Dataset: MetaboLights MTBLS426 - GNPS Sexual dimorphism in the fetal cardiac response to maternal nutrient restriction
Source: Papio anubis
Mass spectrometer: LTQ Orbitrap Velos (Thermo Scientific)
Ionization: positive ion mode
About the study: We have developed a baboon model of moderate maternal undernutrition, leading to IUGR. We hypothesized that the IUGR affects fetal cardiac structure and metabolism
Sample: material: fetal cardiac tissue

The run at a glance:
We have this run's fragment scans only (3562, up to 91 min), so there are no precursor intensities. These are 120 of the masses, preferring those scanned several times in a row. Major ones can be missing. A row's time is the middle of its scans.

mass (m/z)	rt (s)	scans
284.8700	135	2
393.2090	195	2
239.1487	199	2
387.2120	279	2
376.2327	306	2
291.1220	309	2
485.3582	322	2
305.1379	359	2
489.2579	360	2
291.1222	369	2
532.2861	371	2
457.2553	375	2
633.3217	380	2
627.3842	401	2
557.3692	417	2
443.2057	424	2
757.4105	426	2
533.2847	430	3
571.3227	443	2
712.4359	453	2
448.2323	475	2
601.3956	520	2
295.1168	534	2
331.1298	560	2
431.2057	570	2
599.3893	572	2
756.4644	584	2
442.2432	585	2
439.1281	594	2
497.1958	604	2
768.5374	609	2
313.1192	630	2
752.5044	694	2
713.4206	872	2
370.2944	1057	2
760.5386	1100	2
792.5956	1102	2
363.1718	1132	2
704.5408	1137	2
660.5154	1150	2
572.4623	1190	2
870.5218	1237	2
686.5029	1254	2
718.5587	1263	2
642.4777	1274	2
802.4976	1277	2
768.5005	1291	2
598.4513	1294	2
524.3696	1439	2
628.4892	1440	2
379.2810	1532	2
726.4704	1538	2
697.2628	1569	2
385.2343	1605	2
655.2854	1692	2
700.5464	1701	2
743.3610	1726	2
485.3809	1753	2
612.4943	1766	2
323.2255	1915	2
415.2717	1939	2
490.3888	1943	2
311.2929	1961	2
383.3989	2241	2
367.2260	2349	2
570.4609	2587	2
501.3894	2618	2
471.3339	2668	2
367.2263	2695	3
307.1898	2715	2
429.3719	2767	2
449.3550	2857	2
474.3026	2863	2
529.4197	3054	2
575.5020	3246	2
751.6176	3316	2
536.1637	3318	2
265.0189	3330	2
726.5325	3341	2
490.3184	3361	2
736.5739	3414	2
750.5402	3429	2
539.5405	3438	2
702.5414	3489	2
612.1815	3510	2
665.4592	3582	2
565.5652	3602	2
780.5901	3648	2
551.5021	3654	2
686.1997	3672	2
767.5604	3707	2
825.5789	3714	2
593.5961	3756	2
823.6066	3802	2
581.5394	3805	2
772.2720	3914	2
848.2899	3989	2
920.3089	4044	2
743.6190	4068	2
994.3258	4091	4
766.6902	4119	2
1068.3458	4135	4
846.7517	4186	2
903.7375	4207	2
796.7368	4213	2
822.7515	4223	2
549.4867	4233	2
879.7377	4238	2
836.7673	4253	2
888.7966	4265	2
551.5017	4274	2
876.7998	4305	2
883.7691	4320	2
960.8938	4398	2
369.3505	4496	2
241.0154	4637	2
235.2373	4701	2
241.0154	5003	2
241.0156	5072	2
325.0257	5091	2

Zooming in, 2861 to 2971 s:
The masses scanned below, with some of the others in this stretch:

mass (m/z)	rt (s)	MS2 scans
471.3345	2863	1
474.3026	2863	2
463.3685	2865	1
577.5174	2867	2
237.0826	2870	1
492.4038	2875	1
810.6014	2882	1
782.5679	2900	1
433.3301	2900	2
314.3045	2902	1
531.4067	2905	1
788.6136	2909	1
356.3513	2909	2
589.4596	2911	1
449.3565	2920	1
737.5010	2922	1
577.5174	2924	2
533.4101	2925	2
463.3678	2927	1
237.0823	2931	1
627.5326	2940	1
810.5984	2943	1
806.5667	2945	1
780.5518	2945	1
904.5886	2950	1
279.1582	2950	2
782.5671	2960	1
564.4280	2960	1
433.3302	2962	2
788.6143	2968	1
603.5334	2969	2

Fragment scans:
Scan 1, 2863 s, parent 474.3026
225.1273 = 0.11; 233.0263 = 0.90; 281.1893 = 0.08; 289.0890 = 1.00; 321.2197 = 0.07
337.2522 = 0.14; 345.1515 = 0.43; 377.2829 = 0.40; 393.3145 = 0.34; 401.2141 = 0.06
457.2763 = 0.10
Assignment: Best ion formula, uncertain: C28H44NO3S+. Estimated probability 0.61.
Peak assignments: 457.2763 = C28H41O3S+; 401.2141 = C24H33O3S+; 393.3145 = C28H41O+; 377.2829 = C27H37O+; 345.1515 = C20H25O3S+; 337.2522 = C24H33O+; 321.2197 = C23H29O+; 289.0890 = C16H17O3S+; 281.1893 = C20H25O+; 233.0263 = C12H9O3S+; 225.1273 = C16H17O+

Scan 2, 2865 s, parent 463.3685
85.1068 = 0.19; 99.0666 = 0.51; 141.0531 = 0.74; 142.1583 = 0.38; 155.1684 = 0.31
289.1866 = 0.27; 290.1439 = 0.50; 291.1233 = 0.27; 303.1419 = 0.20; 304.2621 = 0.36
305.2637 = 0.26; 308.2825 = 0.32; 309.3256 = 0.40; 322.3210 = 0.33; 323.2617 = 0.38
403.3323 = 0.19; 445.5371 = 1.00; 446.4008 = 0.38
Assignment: Small ions: 142.1583 C9H20N+.

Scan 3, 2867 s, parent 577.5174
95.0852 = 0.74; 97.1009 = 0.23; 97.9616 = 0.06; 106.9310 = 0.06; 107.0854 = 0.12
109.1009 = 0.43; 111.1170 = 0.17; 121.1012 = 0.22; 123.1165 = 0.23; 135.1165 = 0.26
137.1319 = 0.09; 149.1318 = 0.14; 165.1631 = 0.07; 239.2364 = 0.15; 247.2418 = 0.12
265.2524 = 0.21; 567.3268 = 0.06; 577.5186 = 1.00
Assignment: Ion C37H69O4+, likely [M+H-H2O]+ of C37H70O5; structure open. Estimated probability 0.92.
Peak assignments: 577.5186 = C37H69O4+ (precursor); 265.2524 = C18H33O+; 247.2418 = C18H31+; 239.2364 = C16H31O+; 165.1631 = C12H21+; 149.1318 = C11H17+; 137.1319 = C10H17+; 135.1165 = C10H15+; 123.1165 = C9H15+; 121.1012 = C9H13+; 111.1170 = C8H15+; 109.1009 = C8H13+; 107.0854 = C8H11+; 97.1009 = C7H13+; 95.0852 = C7H11+

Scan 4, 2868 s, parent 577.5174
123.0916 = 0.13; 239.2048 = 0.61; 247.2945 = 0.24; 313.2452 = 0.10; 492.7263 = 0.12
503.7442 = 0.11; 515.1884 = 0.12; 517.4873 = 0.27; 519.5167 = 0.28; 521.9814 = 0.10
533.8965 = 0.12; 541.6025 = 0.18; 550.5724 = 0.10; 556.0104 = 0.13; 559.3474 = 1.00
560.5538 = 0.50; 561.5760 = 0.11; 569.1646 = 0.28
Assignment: Ion formula C37H69O4+; adduct and structure open. A better scan would help confirm this. Some main peaks are unassigned, so the spectrum may be mixed.

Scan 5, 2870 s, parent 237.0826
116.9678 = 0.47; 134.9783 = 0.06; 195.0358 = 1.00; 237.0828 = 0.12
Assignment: Likely inorganic or metal-containing ion. Estimated probability 0.93.

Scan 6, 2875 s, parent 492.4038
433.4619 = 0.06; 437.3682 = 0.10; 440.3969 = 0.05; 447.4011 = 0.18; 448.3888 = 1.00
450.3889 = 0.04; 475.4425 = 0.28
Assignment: Best ion formula, uncertain: C30H54NO4+. Estimated probability 0.57.
Peak assignments: 448.3888 = C29H52O3+•

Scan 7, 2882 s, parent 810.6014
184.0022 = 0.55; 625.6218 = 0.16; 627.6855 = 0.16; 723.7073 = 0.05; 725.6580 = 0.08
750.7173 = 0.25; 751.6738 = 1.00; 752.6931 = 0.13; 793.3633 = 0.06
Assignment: Best ion formula, uncertain: C46H85NO8P+. Some main peaks are unassigned, so the spectrum may be mixed.

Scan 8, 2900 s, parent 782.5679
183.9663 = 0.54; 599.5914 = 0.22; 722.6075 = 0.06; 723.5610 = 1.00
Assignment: Best ion formula, uncertain: C44H81NO8P+.

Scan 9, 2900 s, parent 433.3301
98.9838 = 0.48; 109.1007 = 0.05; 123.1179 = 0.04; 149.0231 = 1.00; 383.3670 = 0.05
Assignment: Best ion formula, uncertain: C27H45O4+. Estimated probability 0.58.
Peak assignments: 149.0231 = C8H5O3+; 109.1007 = C8H13+
Candidates for C27H44O4 [M+H]+, with the chance of each: 2-O-decyl 1-O-nonyl benzene-1,2-dicarboxylate, CCCCCCCCCCOC(=O)c1ccccc1C(=O)OCCCCCCCCC, p=16%; other, p=84%

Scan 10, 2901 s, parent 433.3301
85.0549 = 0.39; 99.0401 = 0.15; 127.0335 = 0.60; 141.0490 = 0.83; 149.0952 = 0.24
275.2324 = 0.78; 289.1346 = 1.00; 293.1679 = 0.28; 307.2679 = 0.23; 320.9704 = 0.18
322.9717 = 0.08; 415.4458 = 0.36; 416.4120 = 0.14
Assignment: Best ion formula, uncertain: C27H45O4+. Some main peaks are unassigned, so the spectrum may be mixed.

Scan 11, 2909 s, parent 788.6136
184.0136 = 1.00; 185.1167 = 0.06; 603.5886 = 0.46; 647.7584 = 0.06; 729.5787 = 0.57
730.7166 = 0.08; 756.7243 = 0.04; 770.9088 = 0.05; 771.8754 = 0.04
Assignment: Best ion formula, uncertain: C44H87NO8P+. Estimated probability 0.58.
Peak assignments: 729.5787 = C42H82O7P+; 185.1167 = C10H17O3+

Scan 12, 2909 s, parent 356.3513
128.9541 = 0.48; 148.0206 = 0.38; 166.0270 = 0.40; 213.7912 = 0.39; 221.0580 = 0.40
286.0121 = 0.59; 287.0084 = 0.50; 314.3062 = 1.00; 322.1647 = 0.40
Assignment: Ion C22H46NO2+, likely [M+H]+ of C22H45NO2; structure open.

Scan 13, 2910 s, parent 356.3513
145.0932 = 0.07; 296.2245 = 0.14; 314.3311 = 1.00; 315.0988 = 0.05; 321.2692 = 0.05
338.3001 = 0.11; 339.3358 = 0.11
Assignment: Best ion formula, uncertain: C22H46NO2+. Some main peaks are unassigned, so the spectrum may be mixed.

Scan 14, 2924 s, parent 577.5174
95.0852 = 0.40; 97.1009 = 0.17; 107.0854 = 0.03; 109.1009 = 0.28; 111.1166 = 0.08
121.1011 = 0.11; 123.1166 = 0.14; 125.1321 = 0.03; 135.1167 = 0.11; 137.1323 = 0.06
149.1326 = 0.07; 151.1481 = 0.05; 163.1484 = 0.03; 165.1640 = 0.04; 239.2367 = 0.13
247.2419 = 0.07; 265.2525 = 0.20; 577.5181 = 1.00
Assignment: Ion formula C37H69O4+; adduct and structure open. Estimated probability 1.00.
Peak assignments: 577.5181 = C37H69O4+ (precursor); 265.2525 = C18H33O+; 247.2419 = C18H31+; 239.2367 = C16H31O+; 165.1640 = C12H21+; 163.1484 = C12H19+; 151.1481 = C11H19+; 149.1326 = C11H17+; 137.1323 = C10H17+; 135.1167 = C10H15+; 125.1321 = C9H17+; 123.1166 = C9H15+; 121.1011 = C9H13+; 111.1166 = C8H15+; 109.1009 = C8H13+; 107.0854 = C8H11+; 97.1009 = C7H13+; 95.0852 = C7H11+

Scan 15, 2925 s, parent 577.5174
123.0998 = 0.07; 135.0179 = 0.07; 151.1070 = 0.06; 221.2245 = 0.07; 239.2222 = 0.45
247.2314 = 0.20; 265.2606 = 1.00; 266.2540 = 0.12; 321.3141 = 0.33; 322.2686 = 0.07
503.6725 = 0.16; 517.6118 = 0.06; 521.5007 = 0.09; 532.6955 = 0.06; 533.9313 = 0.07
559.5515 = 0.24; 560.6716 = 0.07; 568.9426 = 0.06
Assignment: Ion formula C37H69O4+; adduct and structure open. A better scan would help confirm this. Some main peaks are unassigned, so the spectrum may be mixed.

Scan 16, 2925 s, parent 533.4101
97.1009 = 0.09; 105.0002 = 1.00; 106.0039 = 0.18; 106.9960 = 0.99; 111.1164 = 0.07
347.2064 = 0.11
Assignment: Small ions: 111.1164 C8H15+, 97.1009 C7H13+.

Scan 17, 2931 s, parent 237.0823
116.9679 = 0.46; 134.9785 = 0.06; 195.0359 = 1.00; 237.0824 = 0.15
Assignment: Likely inorganic or metal-containing ion. Estimated probability 0.93.

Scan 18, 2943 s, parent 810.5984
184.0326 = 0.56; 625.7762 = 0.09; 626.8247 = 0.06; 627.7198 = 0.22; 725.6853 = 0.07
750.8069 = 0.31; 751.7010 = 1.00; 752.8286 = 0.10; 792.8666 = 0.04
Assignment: Best ion formula, uncertain: C46H85NO8P+. Some main peaks are unassigned, so the spectrum may be mixed.

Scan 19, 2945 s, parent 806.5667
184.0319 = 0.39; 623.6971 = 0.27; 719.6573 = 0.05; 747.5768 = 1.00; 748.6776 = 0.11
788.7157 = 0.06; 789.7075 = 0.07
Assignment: Best ion formula, uncertain: C46H81NO8P+.

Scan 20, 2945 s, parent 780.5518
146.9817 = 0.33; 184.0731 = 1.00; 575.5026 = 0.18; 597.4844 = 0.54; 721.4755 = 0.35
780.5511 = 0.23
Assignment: Best ion formula, uncertain: C42H80NNaO8P+. Estimated probability 0.62.
Peak assignments: 780.5511 = C42H80NNaO8P+ (precursor); 721.4755 = C39H71NaO8P+; 146.9817 = C2H5NaO4P+

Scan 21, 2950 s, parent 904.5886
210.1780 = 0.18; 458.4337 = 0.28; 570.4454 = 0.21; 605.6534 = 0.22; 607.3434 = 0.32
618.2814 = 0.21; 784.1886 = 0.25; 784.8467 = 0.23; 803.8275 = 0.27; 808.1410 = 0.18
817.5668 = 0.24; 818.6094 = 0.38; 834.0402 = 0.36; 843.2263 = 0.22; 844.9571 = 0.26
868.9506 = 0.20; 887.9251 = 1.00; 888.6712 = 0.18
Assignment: Best ion formula, uncertain: C47H87NO13P+. Some main peaks are unassigned, so the spectrum may be mixed.

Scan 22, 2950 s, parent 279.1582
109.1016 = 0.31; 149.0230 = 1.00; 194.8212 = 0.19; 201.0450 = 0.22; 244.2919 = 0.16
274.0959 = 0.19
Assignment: Ion C16H23O4+, likely [M+H]+ of C16H22O4; structure open. Estimated probability 0.95.
Peak assignments: 149.0230 = C8H5O3+; 109.1016 = C8H13+
Candidates for C16H22O4 [M+H]+, with the chance of each: Dibutyl phthalate, CCCCOC(=O)c1ccccc1C(=O)OCCCC, p=28%; Octyl hydrogen phthalate, CCCCCCCCOC(=O)c1ccccc1C(=O)O, p=7%; Diisobutyl phthalate, CC(C)COC(=O)c1ccccc1C(=O)OCC(C)C, p=6%; MEHP, CCCCC(CC)COC(=O)c1ccccc1C(=O)O, p=4%; other, p=55%

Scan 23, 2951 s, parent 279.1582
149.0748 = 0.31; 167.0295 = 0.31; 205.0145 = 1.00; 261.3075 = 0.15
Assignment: Ion formula C16H23O4+; adduct and structure open. A better scan would help confirm this. Some main peaks are unassigned, so the spectrum may be mixed.

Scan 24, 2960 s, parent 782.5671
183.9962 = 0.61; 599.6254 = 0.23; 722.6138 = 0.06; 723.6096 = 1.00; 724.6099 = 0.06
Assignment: Best ion formula, uncertain: C44H81NO8P+. Some main peaks are unassigned, so the spectrum may be mixed.

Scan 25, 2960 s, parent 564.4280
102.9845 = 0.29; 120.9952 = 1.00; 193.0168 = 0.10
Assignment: Ion C30H62NO6S+, likely [M+NH4]+ of C30H58O6S; structure open. Estimated probability 0.82.
Peak assignments: 193.0168 = C6H9O5S+; 120.9952 = C3H5O3S+; 102.9845 = C3H3O2S+
Candidates for C30H58O6S [M+NH4]+, with the chance of each: Propanoic acid, 3,3'-sulfonylbis-, didodecyl ester, CCCCCCCCCCCCOC(=O)CCS(=O)(=O)CCC(=O)OCCCCCCCCCCCC, p=46%; other, p=54%

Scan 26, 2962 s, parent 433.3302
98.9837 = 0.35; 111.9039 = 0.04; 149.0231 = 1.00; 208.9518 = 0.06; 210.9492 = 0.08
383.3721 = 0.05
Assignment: Best ion formula, uncertain: C27H45O4+. Estimated probability 0.58.
Peak assignments: 149.0231 = C8H5O3+
Candidates for C27H44O4 [M+H]+, with the chance of each: 2-O-decyl 1-O-nonyl benzene-1,2-dicarboxylate, CCCCCCCCCCOC(=O)c1ccccc1C(=O)OCCCCCCCCC, p=16%; other, p=84%

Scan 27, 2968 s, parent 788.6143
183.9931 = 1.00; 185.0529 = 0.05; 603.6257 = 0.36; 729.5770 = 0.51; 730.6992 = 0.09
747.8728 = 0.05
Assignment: Best ion formula, uncertain: C44H87NO8P+.

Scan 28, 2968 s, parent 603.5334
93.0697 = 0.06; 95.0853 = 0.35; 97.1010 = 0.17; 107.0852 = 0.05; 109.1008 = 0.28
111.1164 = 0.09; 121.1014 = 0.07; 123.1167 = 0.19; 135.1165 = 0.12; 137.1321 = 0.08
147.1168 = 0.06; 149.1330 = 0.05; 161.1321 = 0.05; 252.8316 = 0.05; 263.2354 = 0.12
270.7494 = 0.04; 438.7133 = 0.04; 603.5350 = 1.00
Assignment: Ion C39H71O4+, likely [M+H-H2O]+ of C39H72O5; structure open. Estimated probability 0.87. Likely class: Glycerolipids.
Peak assignments: 603.5350 = C39H71O4+ (precursor); 263.2354 = C18H31O+; 161.1321 = C12H17+; 149.1330 = C11H17+; 147.1168 = C11H15+; 137.1321 = C10H17+; 135.1165 = C10H15+; 123.1167 = C9H15+; 121.1014 = C9H13+; 111.1164 = C8H15+; 109.1008 = C8H13+; 107.0852 = C8H11+; 97.1010 = C7H13+; 95.0853 = C7H11+; 93.0697 = C7H9+

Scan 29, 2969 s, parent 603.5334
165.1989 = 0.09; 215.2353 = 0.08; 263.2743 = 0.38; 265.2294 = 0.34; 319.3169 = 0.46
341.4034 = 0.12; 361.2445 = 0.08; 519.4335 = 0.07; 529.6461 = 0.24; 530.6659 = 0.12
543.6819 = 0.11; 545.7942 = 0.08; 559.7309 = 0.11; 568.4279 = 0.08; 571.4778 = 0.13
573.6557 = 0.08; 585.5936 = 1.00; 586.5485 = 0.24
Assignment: Ion formula C39H71O4+; adduct and structure open. A better scan would help confirm this. Some main peaks are unassigned, so the spectrum may be mixed.

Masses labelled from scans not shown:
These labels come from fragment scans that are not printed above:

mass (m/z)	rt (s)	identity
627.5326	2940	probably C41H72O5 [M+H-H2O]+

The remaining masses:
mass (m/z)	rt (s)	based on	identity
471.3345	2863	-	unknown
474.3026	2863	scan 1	tentatively C28H44NO3S+
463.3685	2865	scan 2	unknown
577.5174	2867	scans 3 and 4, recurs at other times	probably C37H70O5 [M+H-H2O]+ (perhaps background, or a peak's tail)
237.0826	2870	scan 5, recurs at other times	probably an inorganic or metal-containing ion (perhaps background, or a peak's tail)
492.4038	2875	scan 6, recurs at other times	tentatively C30H54NO4+ (perhaps background, or a peak's tail)
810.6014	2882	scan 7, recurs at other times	tentatively C46H85NO8P+ (the spectrum may be mixed) (perhaps background, or a peak's tail)
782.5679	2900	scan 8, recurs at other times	tentatively C44H81NO8P+ (perhaps background, or a peak's tail)
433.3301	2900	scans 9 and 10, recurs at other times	tentatively C27H45O4+ (perhaps background, or a peak's tail)
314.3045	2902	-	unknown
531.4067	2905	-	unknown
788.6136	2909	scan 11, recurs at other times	tentatively C44H87NO8P+ (perhaps background, or a peak's tail)
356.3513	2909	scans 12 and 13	probably C22H45NO2 [M+H]+
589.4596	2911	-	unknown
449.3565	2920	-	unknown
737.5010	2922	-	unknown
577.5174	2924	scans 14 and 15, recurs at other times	C37H69O4+ (perhaps background, or a peak's tail)
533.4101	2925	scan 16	unknown
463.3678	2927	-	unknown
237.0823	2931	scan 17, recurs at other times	probably an inorganic or metal-containing ion (perhaps background, or a peak's tail)
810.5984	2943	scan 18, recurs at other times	tentatively C46H85NO8P+ (the spectrum may be mixed) (perhaps background, or a peak's tail)
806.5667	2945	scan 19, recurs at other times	tentatively C46H81NO8P+ (perhaps background, or a peak's tail)
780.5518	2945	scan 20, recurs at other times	tentatively C42H80NNaO8P+ (perhaps background, or a peak's tail)
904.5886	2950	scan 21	tentatively C47H87NO13P+ (the spectrum may be mixed)
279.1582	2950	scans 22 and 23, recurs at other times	probably C16H22O4 [M+H]+ (perhaps background, or a peak's tail)
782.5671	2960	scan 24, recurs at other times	tentatively C44H81NO8P+ (the spectrum may be mixed) (perhaps background, or a peak's tail)
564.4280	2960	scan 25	probably C30H58O6S [M+NH4]+
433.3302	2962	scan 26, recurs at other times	tentatively C27H45O4+ (perhaps background, or a peak's tail)
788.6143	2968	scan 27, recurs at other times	tentatively C44H87NO8P+ (perhaps background, or a peak's tail)
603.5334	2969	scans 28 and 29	probably C39H72O5 [M+H-H2O]+